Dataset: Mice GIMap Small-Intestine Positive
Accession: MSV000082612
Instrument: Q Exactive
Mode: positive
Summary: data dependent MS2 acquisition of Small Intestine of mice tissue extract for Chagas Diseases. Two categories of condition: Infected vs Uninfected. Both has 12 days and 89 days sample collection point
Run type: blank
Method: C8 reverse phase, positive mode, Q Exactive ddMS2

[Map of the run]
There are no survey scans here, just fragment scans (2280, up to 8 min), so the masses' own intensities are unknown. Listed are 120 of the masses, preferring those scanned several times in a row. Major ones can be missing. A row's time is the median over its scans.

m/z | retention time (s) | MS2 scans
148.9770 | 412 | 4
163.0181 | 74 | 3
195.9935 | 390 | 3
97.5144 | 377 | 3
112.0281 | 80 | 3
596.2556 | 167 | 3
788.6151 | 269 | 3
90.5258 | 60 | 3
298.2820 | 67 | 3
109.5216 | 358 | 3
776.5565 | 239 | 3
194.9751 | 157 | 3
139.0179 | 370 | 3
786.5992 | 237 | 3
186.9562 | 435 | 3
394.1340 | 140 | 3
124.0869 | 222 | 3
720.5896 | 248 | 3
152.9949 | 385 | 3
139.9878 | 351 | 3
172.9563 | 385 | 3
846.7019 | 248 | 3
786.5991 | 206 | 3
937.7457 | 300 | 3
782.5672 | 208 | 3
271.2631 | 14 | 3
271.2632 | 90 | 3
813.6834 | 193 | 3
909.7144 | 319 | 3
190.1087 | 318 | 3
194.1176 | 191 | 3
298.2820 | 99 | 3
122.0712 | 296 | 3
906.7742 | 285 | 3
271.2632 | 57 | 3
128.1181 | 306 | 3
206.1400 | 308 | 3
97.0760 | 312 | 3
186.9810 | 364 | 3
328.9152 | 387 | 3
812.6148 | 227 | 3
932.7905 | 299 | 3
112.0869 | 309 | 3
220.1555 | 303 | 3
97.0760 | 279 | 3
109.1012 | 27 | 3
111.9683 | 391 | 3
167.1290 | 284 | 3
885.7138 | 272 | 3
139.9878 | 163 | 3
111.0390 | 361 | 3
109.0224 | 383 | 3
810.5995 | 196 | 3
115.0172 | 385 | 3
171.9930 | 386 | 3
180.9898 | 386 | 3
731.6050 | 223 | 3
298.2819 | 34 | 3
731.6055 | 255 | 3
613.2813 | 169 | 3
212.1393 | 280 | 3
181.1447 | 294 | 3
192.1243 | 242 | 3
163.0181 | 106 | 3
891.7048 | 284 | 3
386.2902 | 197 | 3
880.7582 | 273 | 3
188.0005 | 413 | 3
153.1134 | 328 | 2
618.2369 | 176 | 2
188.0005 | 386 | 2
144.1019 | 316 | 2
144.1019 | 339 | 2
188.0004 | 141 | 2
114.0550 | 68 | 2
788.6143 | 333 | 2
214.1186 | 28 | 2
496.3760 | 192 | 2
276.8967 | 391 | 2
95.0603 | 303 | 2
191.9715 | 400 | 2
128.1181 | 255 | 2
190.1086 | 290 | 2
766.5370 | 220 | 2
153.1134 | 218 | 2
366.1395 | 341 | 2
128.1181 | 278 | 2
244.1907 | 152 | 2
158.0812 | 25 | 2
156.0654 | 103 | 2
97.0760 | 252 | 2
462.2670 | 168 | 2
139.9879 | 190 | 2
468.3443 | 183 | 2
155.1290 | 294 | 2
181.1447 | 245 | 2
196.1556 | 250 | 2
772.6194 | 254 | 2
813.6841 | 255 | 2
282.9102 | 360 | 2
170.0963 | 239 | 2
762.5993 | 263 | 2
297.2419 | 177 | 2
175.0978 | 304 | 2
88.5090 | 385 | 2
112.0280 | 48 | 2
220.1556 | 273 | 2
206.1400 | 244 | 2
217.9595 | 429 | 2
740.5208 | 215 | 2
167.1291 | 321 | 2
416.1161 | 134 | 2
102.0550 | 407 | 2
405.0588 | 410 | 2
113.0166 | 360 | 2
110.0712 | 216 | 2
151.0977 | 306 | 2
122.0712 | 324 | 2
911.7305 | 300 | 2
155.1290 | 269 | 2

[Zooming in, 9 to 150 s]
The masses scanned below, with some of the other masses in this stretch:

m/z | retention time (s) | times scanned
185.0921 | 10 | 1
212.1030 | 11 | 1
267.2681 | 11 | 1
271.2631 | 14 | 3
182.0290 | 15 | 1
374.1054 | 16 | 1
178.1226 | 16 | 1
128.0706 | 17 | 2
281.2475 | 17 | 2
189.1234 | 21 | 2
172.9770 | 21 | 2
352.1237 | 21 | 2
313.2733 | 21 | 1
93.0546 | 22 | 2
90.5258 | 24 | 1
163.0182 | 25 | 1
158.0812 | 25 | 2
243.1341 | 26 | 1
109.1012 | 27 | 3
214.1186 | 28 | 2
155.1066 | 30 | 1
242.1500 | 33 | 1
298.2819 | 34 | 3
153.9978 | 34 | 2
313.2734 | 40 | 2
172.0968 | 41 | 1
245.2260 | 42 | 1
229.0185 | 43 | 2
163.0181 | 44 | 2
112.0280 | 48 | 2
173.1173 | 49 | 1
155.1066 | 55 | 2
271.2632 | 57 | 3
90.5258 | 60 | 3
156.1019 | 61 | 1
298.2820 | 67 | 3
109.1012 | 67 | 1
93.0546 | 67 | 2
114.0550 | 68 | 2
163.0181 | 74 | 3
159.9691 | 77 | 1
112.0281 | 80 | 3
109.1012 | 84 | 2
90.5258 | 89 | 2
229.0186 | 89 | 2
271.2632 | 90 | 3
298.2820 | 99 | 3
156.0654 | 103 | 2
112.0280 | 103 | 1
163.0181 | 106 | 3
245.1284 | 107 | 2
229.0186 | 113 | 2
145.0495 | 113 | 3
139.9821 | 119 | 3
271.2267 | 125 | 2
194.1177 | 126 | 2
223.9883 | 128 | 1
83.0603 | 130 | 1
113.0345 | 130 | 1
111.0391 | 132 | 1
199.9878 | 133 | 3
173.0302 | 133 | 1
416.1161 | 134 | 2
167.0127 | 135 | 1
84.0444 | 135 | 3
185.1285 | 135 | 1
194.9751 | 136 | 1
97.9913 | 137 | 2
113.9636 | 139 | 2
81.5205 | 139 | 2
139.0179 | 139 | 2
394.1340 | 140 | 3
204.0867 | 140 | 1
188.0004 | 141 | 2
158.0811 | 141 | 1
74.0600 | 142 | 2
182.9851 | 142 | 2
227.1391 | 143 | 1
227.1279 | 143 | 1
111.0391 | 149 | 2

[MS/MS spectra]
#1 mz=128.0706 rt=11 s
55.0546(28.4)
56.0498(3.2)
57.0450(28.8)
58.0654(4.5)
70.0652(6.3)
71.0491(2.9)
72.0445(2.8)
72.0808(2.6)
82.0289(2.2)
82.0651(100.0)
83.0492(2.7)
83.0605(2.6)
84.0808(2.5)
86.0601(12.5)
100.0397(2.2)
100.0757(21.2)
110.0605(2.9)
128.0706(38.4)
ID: The ion is C6H10NO2+. (p = 1.00).
Peaks:
- m/z 128.0706 C6H10NO2+ precursor
- m/z 100.0757 C5H10NO+ loss of CO
- m/z 86.0601 C4H8NO+ loss of C2H2O
- m/z 82.0651 C5H8N+ loss of CH2O2
- m/z 70.0652 C4H8N+ loss of C2H2O2
- m/z 58.0654 C3H8N+ loss of C3H2O2
- m/z 55.0546 C4H7+ loss of C2H3NO2

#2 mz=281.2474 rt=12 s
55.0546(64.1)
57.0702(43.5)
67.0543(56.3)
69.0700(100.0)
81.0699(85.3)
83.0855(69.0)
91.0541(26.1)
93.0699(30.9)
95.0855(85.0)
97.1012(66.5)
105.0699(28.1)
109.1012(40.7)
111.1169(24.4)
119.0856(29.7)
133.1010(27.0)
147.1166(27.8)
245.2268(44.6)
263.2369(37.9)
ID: The ion is C18H33O2+. (p = 1.00). Class: Fatty Acyls.
Peaks:
- m/z 263.2369 C18H31O+ loss of H2O
- m/z 245.2268 C18H29+ loss of 2 H2O
- m/z 147.1166 C11H15+
- m/z 133.1010 C10H13+
- m/z 119.0856 C9H11+
- m/z 111.1169 C8H15+
- m/z 109.1012 C8H13+
- m/z 105.0699 C8H9+
- m/z 97.1012 C7H13+
- m/z 95.0855 C7H11+
- m/z 93.0699 C7H9+
- m/z 91.0541 C7H7+
- m/z 83.0855 C6H11+
- m/z 81.0699 C6H9+
- m/z 69.0700 C5H9+
- m/z 67.0543 C5H7+
- m/z 57.0702 C4H9+
- m/z 55.0546 C4H7+

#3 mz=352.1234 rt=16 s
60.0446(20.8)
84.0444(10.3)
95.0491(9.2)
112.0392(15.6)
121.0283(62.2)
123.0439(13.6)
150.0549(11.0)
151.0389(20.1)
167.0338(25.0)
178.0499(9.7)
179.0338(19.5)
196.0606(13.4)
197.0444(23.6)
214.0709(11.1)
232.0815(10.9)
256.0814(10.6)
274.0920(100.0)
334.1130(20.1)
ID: Level 3: related to the [M+H]+ ion of Aceneuramic acid, CC(=O)NC(C(O)CC(=O)C(=O)O)C(O)C(O)C(O)CO, with +C2H2O (+42.0106 Da). Ion C13H22NO10+, neutral C13H21NO10. Reads as an acetyl group added.
Peaks:
- m/z 334.1130 C13H20NO9+ loss of H2O
- m/z 274.0920 C11H16NO7+ loss of C2H6O3
- m/z 256.0814 C11H14NO6+
- m/z 232.0815 C9H14NO6+
- m/z 214.0709 C9H12NO5+
- m/z 179.0338 C9H7O4+
- m/z 178.0499 C9H8NO3+
- m/z 167.0338 C8H7O4+
- m/z 151.0389 C8H7O3+
- m/z 150.0549 C8H8NO2+
- m/z 123.0439 C7H7O2+
- m/z 121.0283 C7H5O2+
- m/z 112.0392 C5H6NO2+
- m/z 95.0491 C6H7O+
- m/z 84.0444 C4H6NO+
- m/z 60.0446 C2H6NO+

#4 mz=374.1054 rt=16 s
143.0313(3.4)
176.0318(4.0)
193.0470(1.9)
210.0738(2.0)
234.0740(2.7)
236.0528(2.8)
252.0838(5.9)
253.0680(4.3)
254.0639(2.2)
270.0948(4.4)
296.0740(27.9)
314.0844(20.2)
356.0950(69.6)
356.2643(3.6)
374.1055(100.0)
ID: Level 3: related to the [M+Na]+ ion of N-acetylneuraminate, CC(=O)NC1C(O)CC(O)(C(=O)O)OC1C(O)C(O)CO, with +C2H2O (+42.0106 Da). Formula C13H21NO10, [M+Na]+. Suggests an acetyl group added. The link is tentative.
Peaks:
- m/z 374.1055 C13H21NNaO10+ precursor
- m/z 356.0950 C13H19NNaO9+ loss of H2O
- m/z 314.0844 C11H17NNaO8+ loss of C2H4O2
- m/z 296.0740 C11H15NNaO7+ loss of C2H6O3
- m/z 270.0948 C10H17NNaO6+
- m/z 254.0639 C9H13NNaO6+
- m/z 253.0680 C10H14NaO6+
- m/z 252.0838 C10H15NNaO5+
- m/z 236.0528 C9H11NNaO5+
- m/z 234.0740 C10H13NNaO4+
- m/z 210.0738 C8H13NNaO4+
- m/z 176.0318 C7H7NNaO3+
- m/z 143.0313 C4H8NaO4+

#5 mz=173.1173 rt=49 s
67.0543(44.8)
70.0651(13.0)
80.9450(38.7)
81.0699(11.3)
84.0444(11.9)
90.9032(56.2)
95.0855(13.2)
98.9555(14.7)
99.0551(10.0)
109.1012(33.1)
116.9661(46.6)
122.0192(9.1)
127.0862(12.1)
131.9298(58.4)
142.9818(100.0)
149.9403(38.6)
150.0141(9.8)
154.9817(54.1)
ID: Precursor loses CH2O2 + H2O to 109.1012. Fragments with one fitting formula: 127.0862 C6H11N2O+, 109.1012 C8H13+, 99.0551 C4H7N2O+, 95.0855 C7H11+, 81.0699 C6H9+, 67.0543 C5H7+. Formula: undetermined. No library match.

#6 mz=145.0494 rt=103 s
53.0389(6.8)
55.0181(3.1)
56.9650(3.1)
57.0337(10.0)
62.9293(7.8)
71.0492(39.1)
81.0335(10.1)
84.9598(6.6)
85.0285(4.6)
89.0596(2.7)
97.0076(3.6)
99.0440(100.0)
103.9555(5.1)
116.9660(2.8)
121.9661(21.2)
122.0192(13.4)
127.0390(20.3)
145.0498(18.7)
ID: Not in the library, but it fragments like 5-Hydroxymethyl-2-furancarboxaldehyde (O=Cc1ccc(CO)o1) offset by +18.0106 = +H2O. That gives C6H9O4+. Treat the relationship as a lead only.
Peaks:
- m/z 145.0498 C6H9O4+ precursor
- m/z 127.0390 C6H7O3+ loss of H2O
- m/z 99.0440 C5H7O2+ loss of CH2O2
- m/z 89.0596 C4H9O2+ loss of C2O2
- m/z 81.0335 C5H5O+ loss of CH2O2 + H2O
- m/z 71.0492 C4H7O+ loss of C2H2O3
- m/z 57.0337 C3H5O+ loss of C3H4O3
- m/z 53.0389 C4H5+ loss of C2H4O4

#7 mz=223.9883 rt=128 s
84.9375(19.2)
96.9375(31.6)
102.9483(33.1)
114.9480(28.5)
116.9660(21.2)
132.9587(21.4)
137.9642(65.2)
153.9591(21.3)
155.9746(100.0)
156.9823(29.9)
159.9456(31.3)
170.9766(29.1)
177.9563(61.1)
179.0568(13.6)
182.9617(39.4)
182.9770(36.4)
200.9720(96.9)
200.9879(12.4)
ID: Likely inorganic or metal-containing ion. This scan alone may not settle the call. (p = 0.78)

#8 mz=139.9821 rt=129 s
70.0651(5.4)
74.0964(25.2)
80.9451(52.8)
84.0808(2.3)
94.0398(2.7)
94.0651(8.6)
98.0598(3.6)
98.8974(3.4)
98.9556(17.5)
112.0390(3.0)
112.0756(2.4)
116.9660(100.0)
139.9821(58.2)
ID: Likely inorganic or metal-containing ion. (p = 0.80)

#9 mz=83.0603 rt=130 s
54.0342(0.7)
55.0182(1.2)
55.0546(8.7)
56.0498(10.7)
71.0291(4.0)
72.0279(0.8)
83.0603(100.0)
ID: Ion C4H7N2+, likely [M+H]+ of C4H6N2; structure open.

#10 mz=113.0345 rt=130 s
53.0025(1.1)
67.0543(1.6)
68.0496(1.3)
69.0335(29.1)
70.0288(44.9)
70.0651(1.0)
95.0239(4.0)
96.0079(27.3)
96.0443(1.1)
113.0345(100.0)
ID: Tentatively Uracil, O=c1cc[nH]c(=O)[nH]1 or a related isomer (C4H4N2O2, [M+H]+). (p = 0.58).
Ranked candidates for C4H4N2O2 [M+H]+:
- Uracil, O=c1cc[nH]c(=O)[nH]1, p=40%
- something else, p=60%
Peaks:
- m/z 113.0345 C4H5N2O2+ precursor
- m/z 96.0079 C4H2NO2+ loss of NH3
- m/z 95.0239 C4H3N2O+ loss of H2O
- m/z 70.0288 C3H4NO+ loss of HNCO

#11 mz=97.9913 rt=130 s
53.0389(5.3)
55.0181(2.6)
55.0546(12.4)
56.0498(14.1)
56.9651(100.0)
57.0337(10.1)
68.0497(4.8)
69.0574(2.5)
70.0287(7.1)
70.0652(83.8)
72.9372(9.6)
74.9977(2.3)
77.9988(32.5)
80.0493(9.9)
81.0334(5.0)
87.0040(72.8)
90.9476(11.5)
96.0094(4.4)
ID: Likely magnesium adduct ion: MgC2H4NS+. (p = 0.91)

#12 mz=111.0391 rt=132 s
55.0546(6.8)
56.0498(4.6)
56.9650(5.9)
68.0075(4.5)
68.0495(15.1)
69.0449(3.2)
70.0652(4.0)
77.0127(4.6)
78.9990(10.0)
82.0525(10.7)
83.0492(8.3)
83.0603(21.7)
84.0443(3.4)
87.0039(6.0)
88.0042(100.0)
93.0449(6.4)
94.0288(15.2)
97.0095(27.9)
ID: Formula: undetermined. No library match.

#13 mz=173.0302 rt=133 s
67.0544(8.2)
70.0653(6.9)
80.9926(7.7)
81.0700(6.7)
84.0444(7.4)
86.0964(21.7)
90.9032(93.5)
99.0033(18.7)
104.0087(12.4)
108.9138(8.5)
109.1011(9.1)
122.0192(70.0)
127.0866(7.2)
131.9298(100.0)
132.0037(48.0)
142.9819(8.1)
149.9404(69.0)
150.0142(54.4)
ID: Formula: undetermined. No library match.

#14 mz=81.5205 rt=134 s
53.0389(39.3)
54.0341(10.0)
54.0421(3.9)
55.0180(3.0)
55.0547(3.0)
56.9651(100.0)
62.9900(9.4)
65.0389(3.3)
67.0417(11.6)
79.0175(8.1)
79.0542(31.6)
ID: Formula: undetermined. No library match.

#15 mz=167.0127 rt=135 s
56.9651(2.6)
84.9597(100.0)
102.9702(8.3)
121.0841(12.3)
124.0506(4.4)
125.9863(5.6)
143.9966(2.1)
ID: Likely inorganic or metal-containing ion. (p = 0.80)

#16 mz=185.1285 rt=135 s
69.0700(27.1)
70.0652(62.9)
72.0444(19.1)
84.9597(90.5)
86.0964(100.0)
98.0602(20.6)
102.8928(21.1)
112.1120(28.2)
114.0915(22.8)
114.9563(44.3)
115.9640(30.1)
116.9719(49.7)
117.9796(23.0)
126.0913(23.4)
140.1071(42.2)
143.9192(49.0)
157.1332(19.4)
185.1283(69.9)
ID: Ion formula probably C9H17N2O2+. (p = 0.85).
Ranked candidates for C9H16N2O2 [M+H]+:
- 3-methyl-6-(2-methylpropyl)piperazine-2,5-dione, CC(C)CC1NC(=O)C(C)NC1=O, p=11%
- 3-[(2S)-Butan-2-yl]-6-methylpiperazine-2,5-dione, CCC(C)C1NC(=O)C(C)NC1=O, p=8%
- something else, p=81%
Peaks:
- m/z 185.1283 C9H17N2O2+ precursor
- m/z 157.1332 C8H17N2O+ loss of CO
- m/z 140.1071 C8H14NO+ loss of CH3NO
- m/z 126.0913 C7H12NO+ loss of C2H5NO
- m/z 114.0915 C6H12NO+ loss of C3H5NO
- m/z 112.1120 C7H14N+ loss of C2H3NO2
- m/z 98.0602 C5H8NO+ loss of C4H9NO
- m/z 86.0964 C5H12N+ loss of C4H5NO2
- m/z 72.0444 C3H6NO+
- m/z 70.0652 C4H8N+
- m/z 69.0700 C5H9+

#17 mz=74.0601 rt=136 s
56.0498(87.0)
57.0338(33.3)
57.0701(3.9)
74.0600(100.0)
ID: Tentatively Aminoacetone, CC(=O)CN (C3H7NO, [M+H]+). (p = 0.52).
Ranked candidates for C3H7NO [M+H]+:
- Aminoacetone, CC(=O)CN, p=52%
- something else, p=48%
Peaks:
- m/z 74.0600 C3H8NO+ precursor
- m/z 57.0338 C3H5O+ loss of NH3
- m/z 56.0498 C3H6N+ loss of H2O

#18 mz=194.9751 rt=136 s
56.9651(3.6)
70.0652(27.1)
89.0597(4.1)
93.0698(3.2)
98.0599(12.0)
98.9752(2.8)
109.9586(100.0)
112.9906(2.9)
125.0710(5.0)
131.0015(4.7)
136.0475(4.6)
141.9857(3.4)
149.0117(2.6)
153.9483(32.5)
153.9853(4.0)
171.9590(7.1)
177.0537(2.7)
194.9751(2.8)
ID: Formula: undetermined. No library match.

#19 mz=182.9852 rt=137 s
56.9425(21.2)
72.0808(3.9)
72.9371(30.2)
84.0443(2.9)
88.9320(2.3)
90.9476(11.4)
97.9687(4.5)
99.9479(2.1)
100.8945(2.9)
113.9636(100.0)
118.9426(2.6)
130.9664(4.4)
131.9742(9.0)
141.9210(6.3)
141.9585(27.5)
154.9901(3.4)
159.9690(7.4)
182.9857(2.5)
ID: Likely inorganic or metal-containing ion. (p = 0.80)

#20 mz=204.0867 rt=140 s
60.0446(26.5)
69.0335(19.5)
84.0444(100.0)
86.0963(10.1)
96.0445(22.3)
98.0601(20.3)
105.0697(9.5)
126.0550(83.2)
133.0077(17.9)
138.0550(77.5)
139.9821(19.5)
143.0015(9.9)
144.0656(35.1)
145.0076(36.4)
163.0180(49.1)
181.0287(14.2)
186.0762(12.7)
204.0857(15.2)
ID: Tentatively N-acetylglucosamine, CC(=O)NC1C(O)OC(CO)C(O)C1O (C8H15NO6, [M+H-H2O]+). (p = 0.56).
Ranked candidates:
- N-acetylglucosamine, CC(=O)NC1C(O)OC(CO)C(O)C1O as [M+H-H2O]+, p=56%
- N-Acetyl-glucopyranosylamine, CC(=O)NC1OC(CO)C(O)C(O)C1O as [M+H-H2O]+, p=10%
- CC1=NC2C(O1)OC(CO)C(O)C2O as [M+H]+, p=4%
- something else, p=30%
Peaks:
- m/z 204.0857 C8H14NO5+ precursor
- m/z 186.0762 C8H12NO4+ loss of H2O
- m/z 144.0656 C6H10NO3+ loss of C2H4O2
- m/z 138.0550 C7H8NO2+
- m/z 126.0550 C6H8NO2+ loss of C2H6O3
- m/z 98.0601 C5H8NO+
- m/z 96.0445 C5H6NO+
- m/z 86.0963 C5H12N+
- m/z 84.0444 C4H6NO+
- m/z 69.0335 C4H5O+
- m/z 60.0446 C2H6NO+

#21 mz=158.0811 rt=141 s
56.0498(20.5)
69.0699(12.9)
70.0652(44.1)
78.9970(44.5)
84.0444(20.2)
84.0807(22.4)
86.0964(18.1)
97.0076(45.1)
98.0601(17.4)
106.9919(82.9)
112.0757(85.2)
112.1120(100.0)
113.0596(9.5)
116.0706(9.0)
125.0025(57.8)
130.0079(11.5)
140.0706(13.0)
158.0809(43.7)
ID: The ion is C7H12NO3+.

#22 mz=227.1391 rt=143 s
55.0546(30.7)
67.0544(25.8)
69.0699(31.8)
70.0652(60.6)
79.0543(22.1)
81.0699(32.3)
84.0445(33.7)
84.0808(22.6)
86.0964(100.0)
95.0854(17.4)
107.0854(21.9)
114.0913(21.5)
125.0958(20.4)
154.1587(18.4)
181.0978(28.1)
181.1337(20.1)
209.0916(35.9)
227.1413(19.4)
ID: Ion C11H19N2O3+, likely [M+H]+ of C11H18N2O3; structure open. (p = 0.86).
Ranked candidates for C11H18N2O3 [M+H]+:
- Amobarbital, CCC1(CCC(C)C)C(=O)N=C(O)NC1=O, p=15%
- something else, p=85%
Peaks:
- m/z 227.1413 C11H19N2O3+ precursor
- m/z 181.1337 C10H17N2O+ loss of CH2O2
- m/z 181.0978 C9H13N2O2+ loss of C2H6O
- m/z 125.0958 C8H13O+
- m/z 114.0913 C6H12NO+
- m/z 107.0854 C8H11+
- m/z 95.0854 C7H11+
- m/z 86.0964 C5H12N+
- m/z 84.0808 C5H10N+
- m/z 84.0445 C4H6NO+
- m/z 81.0699 C6H9+
- m/z 79.0543 C6H7+
- m/z 70.0652 C4H8N+
- m/z 69.0699 C5H9+
- m/z 67.0544 C5H7+
- m/z 55.0546 C4H7+

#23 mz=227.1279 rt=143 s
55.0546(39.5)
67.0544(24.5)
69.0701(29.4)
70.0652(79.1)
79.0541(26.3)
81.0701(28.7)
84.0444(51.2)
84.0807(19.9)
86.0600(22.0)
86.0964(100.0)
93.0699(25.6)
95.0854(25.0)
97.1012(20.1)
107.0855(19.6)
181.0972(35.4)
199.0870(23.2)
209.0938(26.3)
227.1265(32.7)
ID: Precursor loses C5H8O4 to 95.0854, C6H10O4 to 81.0701. Fragments with one fitting formula: 107.0855 C8H11+, 97.1012 C7H13+, 95.0854 C7H11+, 93.0699 C7H9+, 86.0964 C5H12N+, 84.0807 C5H10N+, 81.0701 C6H9+, 79.0541 C6H7+, 70.0652 C4H8N+, 69.0701 C5H9+, 67.0544 C5H7+, 55.0546 C4H7+. Formula: undetermined. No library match.

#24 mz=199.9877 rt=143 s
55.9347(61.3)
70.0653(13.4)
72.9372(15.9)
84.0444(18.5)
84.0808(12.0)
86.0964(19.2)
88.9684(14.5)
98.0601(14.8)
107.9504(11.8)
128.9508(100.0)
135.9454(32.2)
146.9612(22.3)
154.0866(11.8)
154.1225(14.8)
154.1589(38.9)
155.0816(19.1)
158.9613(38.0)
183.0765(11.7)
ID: Likely inorganic or metal-containing ion. (p = 0.80)

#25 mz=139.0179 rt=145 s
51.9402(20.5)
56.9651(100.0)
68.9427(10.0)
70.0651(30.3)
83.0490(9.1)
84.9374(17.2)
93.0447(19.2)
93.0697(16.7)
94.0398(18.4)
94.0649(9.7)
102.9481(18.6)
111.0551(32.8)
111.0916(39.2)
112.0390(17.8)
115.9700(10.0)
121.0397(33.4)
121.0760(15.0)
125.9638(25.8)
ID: Likely inorganic or metal-containing ion. This scan alone may not settle the call. (p = 0.78)

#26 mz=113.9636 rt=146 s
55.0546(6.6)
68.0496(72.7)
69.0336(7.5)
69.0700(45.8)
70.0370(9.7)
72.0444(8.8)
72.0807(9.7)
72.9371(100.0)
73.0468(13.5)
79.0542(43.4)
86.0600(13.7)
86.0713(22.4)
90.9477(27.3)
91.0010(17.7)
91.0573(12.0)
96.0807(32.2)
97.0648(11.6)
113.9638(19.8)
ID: Likely iron adduct ion: FeC2H4NO+. (p = 0.97)

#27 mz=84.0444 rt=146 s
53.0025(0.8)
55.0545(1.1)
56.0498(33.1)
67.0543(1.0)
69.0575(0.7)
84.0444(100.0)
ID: Ion C4H6NO+, likely [M+H]+ of C4H5NO; structure open. (p = 0.80).
Peaks:
- m/z 84.0444 C4H6NO+ precursor
- m/z 56.0498 C3H6N+ loss of CO

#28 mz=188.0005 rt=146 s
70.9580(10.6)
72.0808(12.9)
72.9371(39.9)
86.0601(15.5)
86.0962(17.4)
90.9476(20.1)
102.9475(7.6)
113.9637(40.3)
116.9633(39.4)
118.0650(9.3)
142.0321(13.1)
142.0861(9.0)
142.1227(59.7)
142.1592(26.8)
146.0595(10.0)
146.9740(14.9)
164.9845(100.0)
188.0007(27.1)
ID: Likely inorganic or metal-containing ion. (p = 0.80)

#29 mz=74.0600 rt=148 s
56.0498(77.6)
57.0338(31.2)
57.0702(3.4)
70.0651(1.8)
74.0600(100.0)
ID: Tentatively Aminoacetone, CC(=O)CN (C3H7NO, [M+H]+). (p = 0.52).
Ranked candidates for C3H7NO [M+H]+:
- Aminoacetone, CC(=O)CN, p=52%
- something else, p=48%
Peaks:
- m/z 74.0600 C3H8NO+ precursor
- m/z 57.0338 C3H5O+ loss of NH3
- m/z 56.0498 C3H6N+ loss of H2O

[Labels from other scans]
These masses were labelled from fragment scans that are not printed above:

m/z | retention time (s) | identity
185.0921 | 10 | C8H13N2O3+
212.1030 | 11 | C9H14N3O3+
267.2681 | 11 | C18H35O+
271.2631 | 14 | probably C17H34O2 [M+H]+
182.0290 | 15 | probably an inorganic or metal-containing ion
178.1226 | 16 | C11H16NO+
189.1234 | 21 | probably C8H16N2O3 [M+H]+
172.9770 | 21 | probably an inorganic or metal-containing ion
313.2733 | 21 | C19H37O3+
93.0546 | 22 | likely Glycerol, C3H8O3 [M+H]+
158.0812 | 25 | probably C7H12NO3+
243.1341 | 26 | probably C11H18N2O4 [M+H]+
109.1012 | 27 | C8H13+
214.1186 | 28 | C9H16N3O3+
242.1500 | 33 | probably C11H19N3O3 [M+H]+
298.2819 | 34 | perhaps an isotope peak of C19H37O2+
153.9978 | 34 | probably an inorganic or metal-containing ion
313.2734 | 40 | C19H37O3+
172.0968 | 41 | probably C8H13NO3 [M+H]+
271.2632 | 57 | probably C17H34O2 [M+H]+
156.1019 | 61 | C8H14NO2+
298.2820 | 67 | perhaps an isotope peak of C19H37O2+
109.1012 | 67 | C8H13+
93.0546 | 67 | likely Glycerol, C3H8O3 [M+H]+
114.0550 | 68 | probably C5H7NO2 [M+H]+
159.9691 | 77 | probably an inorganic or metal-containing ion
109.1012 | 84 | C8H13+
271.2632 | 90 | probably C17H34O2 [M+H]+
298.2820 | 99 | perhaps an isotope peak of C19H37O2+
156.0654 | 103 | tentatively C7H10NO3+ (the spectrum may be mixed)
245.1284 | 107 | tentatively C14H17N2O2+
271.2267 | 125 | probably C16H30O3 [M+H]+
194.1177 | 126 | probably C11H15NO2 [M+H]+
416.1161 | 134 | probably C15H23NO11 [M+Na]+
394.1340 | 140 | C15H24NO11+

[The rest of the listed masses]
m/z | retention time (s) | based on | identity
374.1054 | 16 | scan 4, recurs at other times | probably C13H21NO10 [M+Na]+ (perhaps background, or a peak's tail)
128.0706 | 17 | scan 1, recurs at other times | C6H10NO2+ (perhaps background, or a peak's tail)
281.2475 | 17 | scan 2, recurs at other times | C18H33O2+ (perhaps background, or a peak's tail)
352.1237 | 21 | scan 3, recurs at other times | probably C13H21NO10 [M+H]+ (perhaps background, or a peak's tail)
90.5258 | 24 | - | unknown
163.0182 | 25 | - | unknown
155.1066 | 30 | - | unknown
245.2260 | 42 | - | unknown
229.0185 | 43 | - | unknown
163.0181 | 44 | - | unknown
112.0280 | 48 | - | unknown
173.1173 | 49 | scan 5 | unknown
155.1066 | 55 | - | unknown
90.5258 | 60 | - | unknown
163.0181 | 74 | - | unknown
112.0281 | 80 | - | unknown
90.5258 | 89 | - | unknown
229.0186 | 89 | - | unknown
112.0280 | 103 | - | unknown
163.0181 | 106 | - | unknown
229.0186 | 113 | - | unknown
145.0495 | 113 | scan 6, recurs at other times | C6H9O4+ (perhaps background, or a peak's tail)
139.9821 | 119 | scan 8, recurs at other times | probably an inorganic or metal-containing ion (perhaps background, or a peak's tail)
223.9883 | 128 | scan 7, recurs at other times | probably an inorganic or metal-containing ion (perhaps background, or a peak's tail)
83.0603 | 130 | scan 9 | probably C4H6N2 [M+H]+
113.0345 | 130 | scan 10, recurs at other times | tentatively Uracil or an isomer, C4H4N2O2 [M+H]+ (perhaps background, or a peak's tail)
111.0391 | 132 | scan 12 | unknown
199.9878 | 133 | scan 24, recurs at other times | probably an inorganic or metal-containing ion (perhaps background, or a peak's tail)
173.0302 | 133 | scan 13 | unknown
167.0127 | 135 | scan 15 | probably an inorganic or metal-containing ion
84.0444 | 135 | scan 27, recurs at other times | probably C4H5NO [M+H]+ (perhaps background, or a peak's tail)
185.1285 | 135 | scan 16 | tentatively C9H17N2O2+
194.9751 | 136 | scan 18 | unknown
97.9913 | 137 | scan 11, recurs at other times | probably a magnesium adduct ion (perhaps background, or a peak's tail)
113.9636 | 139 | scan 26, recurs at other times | probably an iron adduct ion (perhaps background, or a peak's tail)
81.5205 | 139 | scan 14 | unknown
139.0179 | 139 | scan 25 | probably an inorganic or metal-containing ion
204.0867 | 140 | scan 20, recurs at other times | tentatively N-acetylglucosamine, C8H15NO6 [M+H-H2O]+ (perhaps background, or a peak's tail)
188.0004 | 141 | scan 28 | probably an inorganic or metal-containing ion
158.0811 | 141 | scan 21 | probably C7H12NO3+
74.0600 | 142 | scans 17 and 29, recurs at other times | tentatively Aminoacetone, C3H7NO [M+H]+ (perhaps background, or a peak's tail)
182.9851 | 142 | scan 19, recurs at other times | probably an inorganic or metal-containing ion (perhaps background, or a peak's tail)
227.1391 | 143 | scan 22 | probably C11H18N2O3 [M+H]+
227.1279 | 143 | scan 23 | unknown
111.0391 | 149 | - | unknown